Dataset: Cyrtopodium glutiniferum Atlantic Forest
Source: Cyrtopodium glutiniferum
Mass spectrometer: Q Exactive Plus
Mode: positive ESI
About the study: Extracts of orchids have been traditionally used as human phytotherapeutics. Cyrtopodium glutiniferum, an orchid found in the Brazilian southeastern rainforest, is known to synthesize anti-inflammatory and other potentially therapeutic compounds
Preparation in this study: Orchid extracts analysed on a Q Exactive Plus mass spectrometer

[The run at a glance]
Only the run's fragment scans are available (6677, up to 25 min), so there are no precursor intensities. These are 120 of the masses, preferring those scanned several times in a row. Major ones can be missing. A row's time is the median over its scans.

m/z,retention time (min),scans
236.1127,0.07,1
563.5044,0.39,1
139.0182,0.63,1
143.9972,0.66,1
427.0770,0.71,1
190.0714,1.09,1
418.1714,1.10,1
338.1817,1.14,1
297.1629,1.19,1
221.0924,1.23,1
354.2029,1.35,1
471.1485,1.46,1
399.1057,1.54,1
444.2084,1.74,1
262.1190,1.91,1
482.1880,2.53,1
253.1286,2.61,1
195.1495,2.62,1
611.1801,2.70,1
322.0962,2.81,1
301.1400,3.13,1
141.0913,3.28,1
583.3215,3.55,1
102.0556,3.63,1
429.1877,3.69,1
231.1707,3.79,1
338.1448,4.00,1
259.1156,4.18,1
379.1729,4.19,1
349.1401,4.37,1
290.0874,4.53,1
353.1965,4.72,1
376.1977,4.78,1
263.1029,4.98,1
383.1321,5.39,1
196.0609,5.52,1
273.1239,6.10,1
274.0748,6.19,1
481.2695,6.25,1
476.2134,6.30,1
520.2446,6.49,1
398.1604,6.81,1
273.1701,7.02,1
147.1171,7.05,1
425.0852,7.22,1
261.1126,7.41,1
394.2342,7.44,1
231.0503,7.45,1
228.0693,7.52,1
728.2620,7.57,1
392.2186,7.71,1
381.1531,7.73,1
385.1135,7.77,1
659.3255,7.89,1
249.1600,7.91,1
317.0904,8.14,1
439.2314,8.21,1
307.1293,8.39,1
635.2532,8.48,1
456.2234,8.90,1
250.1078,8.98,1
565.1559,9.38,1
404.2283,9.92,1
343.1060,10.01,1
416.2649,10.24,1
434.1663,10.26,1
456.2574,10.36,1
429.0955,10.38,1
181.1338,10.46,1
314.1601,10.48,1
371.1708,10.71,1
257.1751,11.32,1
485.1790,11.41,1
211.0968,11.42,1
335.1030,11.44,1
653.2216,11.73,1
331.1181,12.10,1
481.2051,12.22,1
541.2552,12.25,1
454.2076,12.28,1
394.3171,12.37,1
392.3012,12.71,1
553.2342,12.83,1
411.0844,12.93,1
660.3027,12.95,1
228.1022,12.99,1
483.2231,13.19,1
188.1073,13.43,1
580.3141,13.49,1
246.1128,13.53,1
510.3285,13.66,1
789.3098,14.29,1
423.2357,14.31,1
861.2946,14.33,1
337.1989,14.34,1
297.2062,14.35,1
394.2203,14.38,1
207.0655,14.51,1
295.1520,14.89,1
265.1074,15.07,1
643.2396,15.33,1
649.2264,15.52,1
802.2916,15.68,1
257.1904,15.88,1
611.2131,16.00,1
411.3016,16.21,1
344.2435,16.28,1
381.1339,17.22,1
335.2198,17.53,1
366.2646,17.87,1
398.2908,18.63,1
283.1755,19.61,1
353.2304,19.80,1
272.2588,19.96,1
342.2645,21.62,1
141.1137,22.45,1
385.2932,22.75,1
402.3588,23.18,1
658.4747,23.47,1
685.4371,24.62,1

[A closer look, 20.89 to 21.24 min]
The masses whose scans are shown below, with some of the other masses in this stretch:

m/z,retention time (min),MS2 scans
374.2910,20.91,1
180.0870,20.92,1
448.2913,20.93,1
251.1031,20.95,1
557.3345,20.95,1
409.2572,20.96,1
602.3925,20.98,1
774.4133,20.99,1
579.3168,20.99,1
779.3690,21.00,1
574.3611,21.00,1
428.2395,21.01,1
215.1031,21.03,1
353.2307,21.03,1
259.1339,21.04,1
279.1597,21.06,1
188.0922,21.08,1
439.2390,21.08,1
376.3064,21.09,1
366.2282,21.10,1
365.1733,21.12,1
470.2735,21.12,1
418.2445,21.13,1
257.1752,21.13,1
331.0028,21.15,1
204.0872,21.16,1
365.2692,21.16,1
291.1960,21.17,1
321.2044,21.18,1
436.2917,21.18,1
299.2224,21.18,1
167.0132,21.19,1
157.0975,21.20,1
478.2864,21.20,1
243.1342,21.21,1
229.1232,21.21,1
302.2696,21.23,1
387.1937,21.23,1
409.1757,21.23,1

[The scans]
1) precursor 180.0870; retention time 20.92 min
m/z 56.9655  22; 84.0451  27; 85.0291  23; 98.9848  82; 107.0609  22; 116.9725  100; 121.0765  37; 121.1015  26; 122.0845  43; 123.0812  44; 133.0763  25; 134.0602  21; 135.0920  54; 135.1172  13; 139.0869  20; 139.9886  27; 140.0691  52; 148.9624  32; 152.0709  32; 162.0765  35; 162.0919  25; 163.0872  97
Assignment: C6H14NO5+; most likely C6H13NO5 as [M+H]+. No structure assigned. Much of the strong signal is not assigned to this ion.

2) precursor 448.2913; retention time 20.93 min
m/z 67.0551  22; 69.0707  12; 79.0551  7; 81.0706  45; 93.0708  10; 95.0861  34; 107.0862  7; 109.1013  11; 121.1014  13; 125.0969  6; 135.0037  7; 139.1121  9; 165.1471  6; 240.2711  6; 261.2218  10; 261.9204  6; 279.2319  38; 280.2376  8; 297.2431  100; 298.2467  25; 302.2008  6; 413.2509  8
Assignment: C22H42NO8+; most likely C22H38O8 as [M+NH4]+. No structure assigned.
Peak assignments:
67.0551 C5H7+
69.0707 C5H9+
79.0551 C6H7+
81.0706 C6H9+
93.0708 C7H9+
95.0861 C7H11+
107.0862 C8H11+
109.1013 C8H13+
121.1014 C9H13+
125.0969 C8H13O+
139.1121 C9H15O+
297.2431 C18H33O3+

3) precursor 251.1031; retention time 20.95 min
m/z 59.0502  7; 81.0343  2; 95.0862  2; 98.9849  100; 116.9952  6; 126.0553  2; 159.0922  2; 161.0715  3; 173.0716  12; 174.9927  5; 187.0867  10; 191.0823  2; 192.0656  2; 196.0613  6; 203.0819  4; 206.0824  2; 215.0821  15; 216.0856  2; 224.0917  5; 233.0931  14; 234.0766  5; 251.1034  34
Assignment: Tentative composition C12H15N2O4+. Much of the strong signal is not assigned to this ion.

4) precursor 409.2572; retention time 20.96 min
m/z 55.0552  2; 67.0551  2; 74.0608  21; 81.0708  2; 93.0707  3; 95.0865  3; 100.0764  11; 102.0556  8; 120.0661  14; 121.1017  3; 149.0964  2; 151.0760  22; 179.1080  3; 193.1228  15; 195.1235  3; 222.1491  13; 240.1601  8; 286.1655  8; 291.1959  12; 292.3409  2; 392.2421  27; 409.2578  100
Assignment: By mass alone: 149.0964 C10H13O+, 121.1017 C9H13+, 120.0661 C4H10NO3+, 102.0556 C4H8NO2+, 100.0764 C5H10NO+, 95.0865 C7H11+, 93.0707 C7H9+, 81.0708 C6H9+, 74.0608 C3H8NO+, 67.0551 C5H7+.

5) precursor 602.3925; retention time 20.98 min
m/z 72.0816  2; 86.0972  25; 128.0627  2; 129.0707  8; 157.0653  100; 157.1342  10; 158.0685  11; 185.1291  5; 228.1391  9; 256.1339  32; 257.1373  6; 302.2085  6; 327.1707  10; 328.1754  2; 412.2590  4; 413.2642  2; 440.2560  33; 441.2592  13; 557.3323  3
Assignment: By mass alone: 157.1342 C8H17N2O+, 157.0653 C11H9O+, 129.0707 C10H9+, 86.0972 C5H12N+. Possible markers: 86.0972 (leucine or isoleucine immonium). Formula candidates: C32H52N5O6+ 0.14.

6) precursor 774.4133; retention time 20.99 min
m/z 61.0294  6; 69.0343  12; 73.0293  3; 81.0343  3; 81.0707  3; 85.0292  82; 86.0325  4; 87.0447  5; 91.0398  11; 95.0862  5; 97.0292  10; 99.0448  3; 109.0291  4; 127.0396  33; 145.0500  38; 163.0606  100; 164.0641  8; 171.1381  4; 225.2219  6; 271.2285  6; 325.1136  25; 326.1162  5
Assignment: C34H64NO18+; most likely C34H60O18 as [M+NH4]+. No structure assigned.
Peak assignments:
61.0294 C2H5O2+
69.0343 C4H5O+
85.0292 C4H5O2+
87.0447 C4H7O2+
91.0398 C3H7O3+
95.0862 C7H11+
97.0292 C5H5O2+
109.0291 C6H5O2+
127.0396 C6H7O3+
145.0500 C6H9O4+
163.0606 C6H11O5+
225.2219 C15H29O+
271.2285 C16H31O3+

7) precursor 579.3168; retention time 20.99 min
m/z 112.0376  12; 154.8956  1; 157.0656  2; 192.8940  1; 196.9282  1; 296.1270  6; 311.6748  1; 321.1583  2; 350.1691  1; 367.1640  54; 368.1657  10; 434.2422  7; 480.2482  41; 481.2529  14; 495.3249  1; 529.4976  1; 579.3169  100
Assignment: Tentative composition C30H44N4NaO6+.
Peak assignments:
112.0376 C3H7NNaO2+
296.1270 C16H19NNaO3+
480.2482 C25H35N3NaO5+
579.3169 C30H44N4NaO6+ (precursor)

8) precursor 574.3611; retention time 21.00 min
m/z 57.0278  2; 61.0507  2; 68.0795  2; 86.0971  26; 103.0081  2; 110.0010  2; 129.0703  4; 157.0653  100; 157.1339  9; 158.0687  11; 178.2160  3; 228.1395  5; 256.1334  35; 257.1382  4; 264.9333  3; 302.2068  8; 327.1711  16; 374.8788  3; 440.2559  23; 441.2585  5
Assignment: Tentatively Turnagainolide B, CCC(C)C1NC(=O)C(C)NC(=O)C(C(C)C)NC(=O)CC(C=Cc2ccccc2)OC(=O)C(C(C)C)NC1=O or a related isomer (C30H44N4O6, [M+NH4]+).
Peak assignments:
86.0971 C5H12N+
129.0703 C10H9+
157.0653 C11H9O+
157.1339 C8H17N2O+
228.1395 C15H18NO+
256.1334 C14H16N4O+•
440.2559 C25H34N3O4+

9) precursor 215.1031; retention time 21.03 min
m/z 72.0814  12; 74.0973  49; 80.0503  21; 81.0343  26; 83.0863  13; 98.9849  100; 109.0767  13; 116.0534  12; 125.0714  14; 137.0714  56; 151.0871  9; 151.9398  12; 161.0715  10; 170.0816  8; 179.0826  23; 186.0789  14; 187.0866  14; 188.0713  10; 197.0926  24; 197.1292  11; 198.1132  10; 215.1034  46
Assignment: C9H15N2O4+; most likely C9H14N2O4 as [M+H]+. No structure assigned. Likely class: Diazines.
Peak assignments:
72.0814 C4H10N+
74.0973 C4H12N+
80.0503 C5H6N+
81.0343 C5H5O+
83.0863 C6H11+
109.0767 C6H9N2+
125.0714 C6H9N2O+
137.0714 C7H9N2O+
151.0871 C8H11N2O+
161.0715 C9H9N2O+
170.0816 C8H12NO3+
179.0826 C9H11N2O2+
197.0926 C9H13N2O3+
215.1034 C9H15N2O4+ (precursor)
Ranked candidates for C9H14N2O4 [M+H]+:
1-(5-methylpyrazin-2-yl)butane-1,2,3,4-tetrol, Cc1cnc(C(O)C(O)C(O)CO)cn1 5%
1-(6-methylpyrazin-2-yl)butane-1,2,3,4-tetrol, Cc1cncc(C(O)C(O)C(O)CO)n1 5%
something else 90%

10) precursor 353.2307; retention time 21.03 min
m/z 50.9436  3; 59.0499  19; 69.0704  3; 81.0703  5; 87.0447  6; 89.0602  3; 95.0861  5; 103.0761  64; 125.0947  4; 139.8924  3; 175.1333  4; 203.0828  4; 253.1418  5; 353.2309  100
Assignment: By mass alone: 103.0761 C5H11O2+, 95.0861 C7H11+, 89.0602 C4H9O2+, 87.0447 C4H7O2+, 81.0703 C6H9+, 69.0704 C5H9+, 59.0499 C3H7O+. Formula candidates: C18H34NaO5+ 0.21.

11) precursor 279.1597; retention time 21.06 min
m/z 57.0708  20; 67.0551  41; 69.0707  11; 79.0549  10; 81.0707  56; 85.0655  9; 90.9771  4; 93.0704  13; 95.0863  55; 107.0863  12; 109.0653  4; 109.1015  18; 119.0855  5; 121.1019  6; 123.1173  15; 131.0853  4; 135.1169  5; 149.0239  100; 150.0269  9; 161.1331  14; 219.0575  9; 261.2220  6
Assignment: C16H23O4+; most likely C16H22O4 as [M+H]+. No structure assigned. Likely class: Benzene and substituted derivatives.
Peak assignments:
57.0708 C4H9+
67.0551 C5H7+
69.0707 C5H9+
79.0549 C6H7+
81.0707 C6H9+
85.0655 C5H9O+
93.0704 C7H9+
95.0863 C7H11+
107.0863 C8H11+
109.0653 C7H9O+
109.1015 C8H13+
119.0855 C9H11+
121.1019 C9H13+
123.1173 C9H15+
131.0853 C10H11+
135.1169 C10H15+
149.0239 C8H5O3+
161.1331 C12H17+

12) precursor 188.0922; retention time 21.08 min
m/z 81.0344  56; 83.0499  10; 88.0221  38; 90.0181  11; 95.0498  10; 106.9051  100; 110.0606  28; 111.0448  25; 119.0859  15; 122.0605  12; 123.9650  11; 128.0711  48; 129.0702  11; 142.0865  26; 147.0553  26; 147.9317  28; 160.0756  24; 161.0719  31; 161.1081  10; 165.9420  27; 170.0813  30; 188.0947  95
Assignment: Losses from the precursor: H2O to 170.0813, CH2O2 to 142.0865, C2H4O2 to 128.0711. By mass alone: 128.0711 C6H10NO2+, 122.0605 C7H8NO+, 119.0859 C9H11+, 111.0448 C6H7O2+, 110.0606 C6H8NO+, 95.0498 C6H7O+, 83.0499 C5H7O+, 81.0344 C5H5O+.

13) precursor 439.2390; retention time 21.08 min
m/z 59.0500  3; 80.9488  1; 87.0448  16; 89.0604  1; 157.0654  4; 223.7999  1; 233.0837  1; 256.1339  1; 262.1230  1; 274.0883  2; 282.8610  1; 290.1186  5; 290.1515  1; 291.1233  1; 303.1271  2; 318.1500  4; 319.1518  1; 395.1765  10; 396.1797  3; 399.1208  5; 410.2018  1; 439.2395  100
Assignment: Tentative composition C29H31N2O2+.
Peak assignments:
59.0500 C3H7O+
87.0448 C4H7O2+
157.0654 C11H9O+
256.1339 C16H18NO2+
274.0883 C18H12NO2+
290.1186 C19H16NO2+
303.1271 C20H17NO2+•
318.1500 C21H20NO2+
395.1765 C26H23N2O2+
439.2395 C29H31N2O2+ (precursor)

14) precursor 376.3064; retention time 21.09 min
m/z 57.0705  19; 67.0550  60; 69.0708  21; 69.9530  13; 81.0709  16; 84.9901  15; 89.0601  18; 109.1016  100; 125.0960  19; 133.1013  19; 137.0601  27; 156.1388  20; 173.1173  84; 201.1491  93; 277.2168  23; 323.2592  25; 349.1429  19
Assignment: C20H42NO5+; most likely C20H38O5 as [M+NH4]+. No structure assigned.
Peak assignments:
57.0705 C4H9+
67.0550 C5H7+
69.0708 C5H9+
81.0709 C6H9+
109.1016 C8H13+
125.0960 C8H13O+
133.1013 C10H13+
137.0601 C8H9O2+
156.1388 C9H18NO+
173.1173 C9H17O3+
201.1491 C11H21O3+
277.2168 C18H29O2+
323.2592 C20H35O3+

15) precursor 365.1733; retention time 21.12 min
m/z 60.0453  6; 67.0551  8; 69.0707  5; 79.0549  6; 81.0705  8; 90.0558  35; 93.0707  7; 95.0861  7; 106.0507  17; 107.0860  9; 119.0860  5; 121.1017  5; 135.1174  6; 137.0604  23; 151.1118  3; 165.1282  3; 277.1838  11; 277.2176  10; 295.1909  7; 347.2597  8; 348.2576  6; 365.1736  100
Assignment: By mass alone: 165.1282 C11H17O+, 135.1174 C10H15+, 121.1017 C9H13+, 119.0860 C9H11+, 107.0860 C8H11+, 106.0507 C3H8NO3+, 95.0861 C7H11+, 93.0707 C7H9+, 90.0558 C3H8NO2+, 81.0705 C6H9+, 79.0549 C6H7+, 69.0707 C5H9+, 67.0551 C5H7+.

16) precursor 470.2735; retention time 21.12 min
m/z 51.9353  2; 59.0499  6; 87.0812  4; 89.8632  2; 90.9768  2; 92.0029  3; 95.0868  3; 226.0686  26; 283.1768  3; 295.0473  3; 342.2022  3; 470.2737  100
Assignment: Tentative composition C22H41NNaO8+. Another ion of the same compound would help confirm this.
Peak assignments:
59.0499 C3H7O+
87.0812 C5H11O+
95.0868 C7H11+
283.1768 C12H27O7+
470.2737 C22H41NNaO8+ (precursor)

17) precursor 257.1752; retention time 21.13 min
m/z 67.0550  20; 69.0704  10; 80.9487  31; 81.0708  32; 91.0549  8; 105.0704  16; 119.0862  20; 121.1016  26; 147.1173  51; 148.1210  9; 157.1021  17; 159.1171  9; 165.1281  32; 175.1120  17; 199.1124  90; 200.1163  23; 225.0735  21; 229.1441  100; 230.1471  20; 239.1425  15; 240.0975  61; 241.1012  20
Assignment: C14H25O4+; most likely C14H24O4 as [M+H]+. No structure assigned.
Peak assignments:
67.0550 C5H7+
69.0704 C5H9+
81.0708 C6H9+
91.0549 C7H7+
105.0704 C8H9+
119.0862 C9H11+
121.1016 C9H13+
147.1173 C11H15+
157.1021 C12H13+
159.1171 C12H15+
165.1281 C11H17O+
175.1120 C12H15O+
229.1441 C12H21O4+

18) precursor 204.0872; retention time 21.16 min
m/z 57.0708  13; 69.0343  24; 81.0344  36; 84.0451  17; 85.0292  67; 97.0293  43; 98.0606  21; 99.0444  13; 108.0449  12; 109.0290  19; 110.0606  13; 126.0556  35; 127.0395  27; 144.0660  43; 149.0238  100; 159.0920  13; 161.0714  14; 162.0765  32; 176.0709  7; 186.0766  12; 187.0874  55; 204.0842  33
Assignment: Composition C8H14NO5+; not identified further.
Peak assignments:
57.0708 C4H9+
69.0343 C4H5O+
81.0344 C5H5O+
84.0451 C4H6NO+
85.0292 C4H5O2+
97.0293 C5H5O2+
98.0606 C5H8NO+
99.0444 C5H7O2+
108.0449 C6H6NO+
109.0290 C6H5O2+
110.0606 C6H8NO+
126.0556 C6H8NO2+
127.0395 C6H7O3+
144.0660 C6H10NO3+
162.0765 C6H12NO4+
186.0766 C8H12NO4+

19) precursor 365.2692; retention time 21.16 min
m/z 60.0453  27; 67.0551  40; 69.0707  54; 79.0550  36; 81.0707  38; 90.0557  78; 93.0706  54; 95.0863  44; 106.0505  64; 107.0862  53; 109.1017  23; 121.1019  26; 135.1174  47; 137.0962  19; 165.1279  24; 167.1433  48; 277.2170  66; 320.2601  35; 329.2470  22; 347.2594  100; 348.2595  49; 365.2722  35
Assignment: Tentative composition C22H37O4+.
Peak assignments:
67.0551 C5H7+
69.0707 C5H9+
79.0550 C6H7+
81.0707 C6H9+
93.0706 C7H9+
95.0863 C7H11+
107.0862 C8H11+
109.1017 C8H13+
121.1019 C9H13+
135.1174 C10H15+
137.0962 C9H13O+
165.1279 C11H17O+
167.1433 C11H19O+
277.2170 C18H29O2+
347.2594 C22H35O3+
365.2722 C22H37O4+ (precursor)

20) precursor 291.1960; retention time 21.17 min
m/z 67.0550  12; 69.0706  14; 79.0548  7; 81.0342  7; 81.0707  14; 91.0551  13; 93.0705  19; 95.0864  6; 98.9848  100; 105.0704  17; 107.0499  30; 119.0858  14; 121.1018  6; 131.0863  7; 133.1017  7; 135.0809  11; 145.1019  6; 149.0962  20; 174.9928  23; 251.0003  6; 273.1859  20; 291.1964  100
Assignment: Composition C18H27O3+; not identified further.
Peak assignments:
67.0550 C5H7+
69.0706 C5H9+
79.0548 C6H7+
81.0342 C5H5O+
81.0707 C6H9+
91.0551 C7H7+
93.0705 C7H9+
95.0864 C7H11+
105.0704 C8H9+
107.0499 C7H7O+
119.0858 C9H11+
121.1018 C9H13+
131.0863 C10H11+
133.1017 C10H13+
135.0809 C9H11O+
145.1019 C11H13+
149.0962 C10H13O+
273.1859 C18H25O2+
291.1964 C18H27O3+ (precursor)

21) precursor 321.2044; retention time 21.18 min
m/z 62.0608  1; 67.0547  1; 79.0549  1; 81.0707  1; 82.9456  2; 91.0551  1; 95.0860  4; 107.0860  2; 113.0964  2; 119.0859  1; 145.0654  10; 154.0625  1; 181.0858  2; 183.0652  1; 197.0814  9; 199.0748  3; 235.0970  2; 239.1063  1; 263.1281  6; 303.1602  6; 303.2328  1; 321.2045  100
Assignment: Tentative composition C17H30NaO4+.

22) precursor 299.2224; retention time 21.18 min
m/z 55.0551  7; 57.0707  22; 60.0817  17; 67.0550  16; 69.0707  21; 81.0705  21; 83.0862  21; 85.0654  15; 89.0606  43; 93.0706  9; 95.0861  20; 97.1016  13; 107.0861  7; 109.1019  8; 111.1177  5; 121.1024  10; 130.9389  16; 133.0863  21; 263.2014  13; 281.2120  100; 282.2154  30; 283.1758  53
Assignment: C17H31O4+; most likely C17H30O4 as [M+H]+. No structure assigned.
Peak assignments:
55.0551 C4H7+
57.0707 C4H9+
67.0550 C5H7+
69.0707 C5H9+
81.0705 C6H9+
83.0862 C6H11+
85.0654 C5H9O+
93.0706 C7H9+
95.0861 C7H11+
97.1016 C7H13+
107.0861 C8H11+
109.1019 C8H13+
111.1177 C8H15+
121.1024 C9H13+
263.2014 C17H27O2+
281.2120 C17H29O3+

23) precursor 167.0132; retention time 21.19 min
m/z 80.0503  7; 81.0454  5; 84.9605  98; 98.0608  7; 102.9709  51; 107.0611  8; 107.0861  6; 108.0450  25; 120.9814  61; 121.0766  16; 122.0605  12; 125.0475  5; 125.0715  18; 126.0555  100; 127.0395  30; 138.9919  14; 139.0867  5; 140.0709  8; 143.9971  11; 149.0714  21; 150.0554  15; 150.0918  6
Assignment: Reads as calcium adduct ion (CaC5H7N2O2+).

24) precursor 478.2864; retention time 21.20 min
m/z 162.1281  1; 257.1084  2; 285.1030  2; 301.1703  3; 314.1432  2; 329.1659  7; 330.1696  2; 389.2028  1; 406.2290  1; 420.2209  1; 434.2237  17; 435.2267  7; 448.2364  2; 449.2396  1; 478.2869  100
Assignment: C32H36N3O+; most likely C32H35N3O as [M+H]+. No structure assigned.
Peak assignments:
257.1084 C18H13N2+
285.1030 C19H13N2O+
314.1432 C21H18N2O+•
329.1659 C22H21N2O+
406.2290 C28H28N3+
434.2237 C29H28N3O+
478.2869 C32H36N3O+ (precursor)

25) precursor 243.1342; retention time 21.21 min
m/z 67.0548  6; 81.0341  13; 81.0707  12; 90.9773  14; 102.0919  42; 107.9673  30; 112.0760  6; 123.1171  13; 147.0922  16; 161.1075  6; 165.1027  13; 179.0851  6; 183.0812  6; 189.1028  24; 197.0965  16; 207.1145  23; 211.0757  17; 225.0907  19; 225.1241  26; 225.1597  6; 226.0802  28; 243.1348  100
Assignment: Tentative composition C11H19N2O4+.
Peak assignments:
67.0548 C5H7+
81.0341 C5H5O+
81.0707 C6H9+
102.0919 C5H12NO+
112.0760 C6H10NO+
123.1171 C9H15+
147.0922 C9H11N2+
161.1075 C10H13N2+
165.1027 C9H13N2O+
189.1028 C11H13N2O+
207.1145 C11H15N2O2+
225.1241 C11H17N2O3+
243.1348 C11H19N2O4+ (precursor)

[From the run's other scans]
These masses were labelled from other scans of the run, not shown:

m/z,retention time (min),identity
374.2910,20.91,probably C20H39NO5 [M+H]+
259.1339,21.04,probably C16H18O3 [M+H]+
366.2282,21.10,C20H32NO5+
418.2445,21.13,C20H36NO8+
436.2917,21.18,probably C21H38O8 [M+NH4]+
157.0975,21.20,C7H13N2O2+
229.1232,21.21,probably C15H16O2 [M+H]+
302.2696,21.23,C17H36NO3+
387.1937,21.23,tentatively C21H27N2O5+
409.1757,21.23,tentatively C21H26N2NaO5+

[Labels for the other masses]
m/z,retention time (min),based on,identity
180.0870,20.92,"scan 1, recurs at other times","probably C6H13NO5 [M+H]+ (the spectrum may be mixed) (perhaps background, or a peak's tail)"
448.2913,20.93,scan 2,probably C22H38O8 [M+NH4]+
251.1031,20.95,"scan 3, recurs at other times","tentatively C12H15N2O4+ (the spectrum may be mixed) (perhaps background, or a peak's tail)"
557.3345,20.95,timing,probably [M+H]+ of the molecule that gives 574.3611 (tentatively Turnagainolide B or an isomer)
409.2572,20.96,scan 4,unlabelled
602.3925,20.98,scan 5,unlabelled
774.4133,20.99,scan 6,probably C34H60O18 [M+NH4]+
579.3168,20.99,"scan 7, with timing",probably [M+Na]+ of the molecule that gives 574.3611 (tentatively Turnagainolide B or an isomer)
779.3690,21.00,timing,probably [M+Na]+ of the molecule that gives 774.4133 (C34H60O18)
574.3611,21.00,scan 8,"tentatively Turnagainolide B or an isomer, C30H44N4O6 [M+NH4]+"
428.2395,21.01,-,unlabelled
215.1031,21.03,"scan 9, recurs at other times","probably C9H14N2O4 [M+H]+ (perhaps background, or a peak's tail)"
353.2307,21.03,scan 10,unlabelled
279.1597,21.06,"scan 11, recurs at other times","probably C16H22O4 [M+H]+ (perhaps background, or a peak's tail)"
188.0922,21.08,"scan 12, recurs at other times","unlabelled (perhaps background, or a peak's tail)"
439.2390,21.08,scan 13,tentatively C29H31N2O2+
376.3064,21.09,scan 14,probably C20H38O5 [M+NH4]+
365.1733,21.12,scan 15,unlabelled
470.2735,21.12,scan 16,tentatively C22H41NNaO8+
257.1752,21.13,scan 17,probably C14H24O4 [M+H]+
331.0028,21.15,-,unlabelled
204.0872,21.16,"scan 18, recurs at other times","C8H14NO5+ (perhaps background, or a peak's tail)"
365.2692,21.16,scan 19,tentatively C22H37O4+
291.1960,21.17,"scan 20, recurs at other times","C18H27O3+ (perhaps background, or a peak's tail)"
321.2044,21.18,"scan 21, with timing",probably [M+Na]+ of the molecule that gives 299.2224 (C17H30O4)
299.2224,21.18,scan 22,probably C17H30O4 [M+H]+
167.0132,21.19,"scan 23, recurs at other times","probably a calcium adduct ion (perhaps background, or a peak's tail)"
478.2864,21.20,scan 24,probably C32H35N3O [M+H]+
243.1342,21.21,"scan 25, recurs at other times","tentatively C11H19N2O4+ (perhaps background, or a peak's tail)"

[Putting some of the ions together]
- At 20.99 min, 2 masses probably come from one molecule, C34H60O18: 774.4133 [M+NH4]+ and 779.3690 [M+Na]+.
- At 21.00 min, 3 masses probably come from one molecule, tentatively Turnagainolide B or an isomer (C30H44N4O6): 574.3611 [M+NH4]+, 557.3345 [M+H]+ and 579.3168 [M+Na]+.
- At 21.18 min, 2 masses probably come from one molecule, C17H30O4: 299.2224 [M+H]+ and 321.2044 [M+Na]+.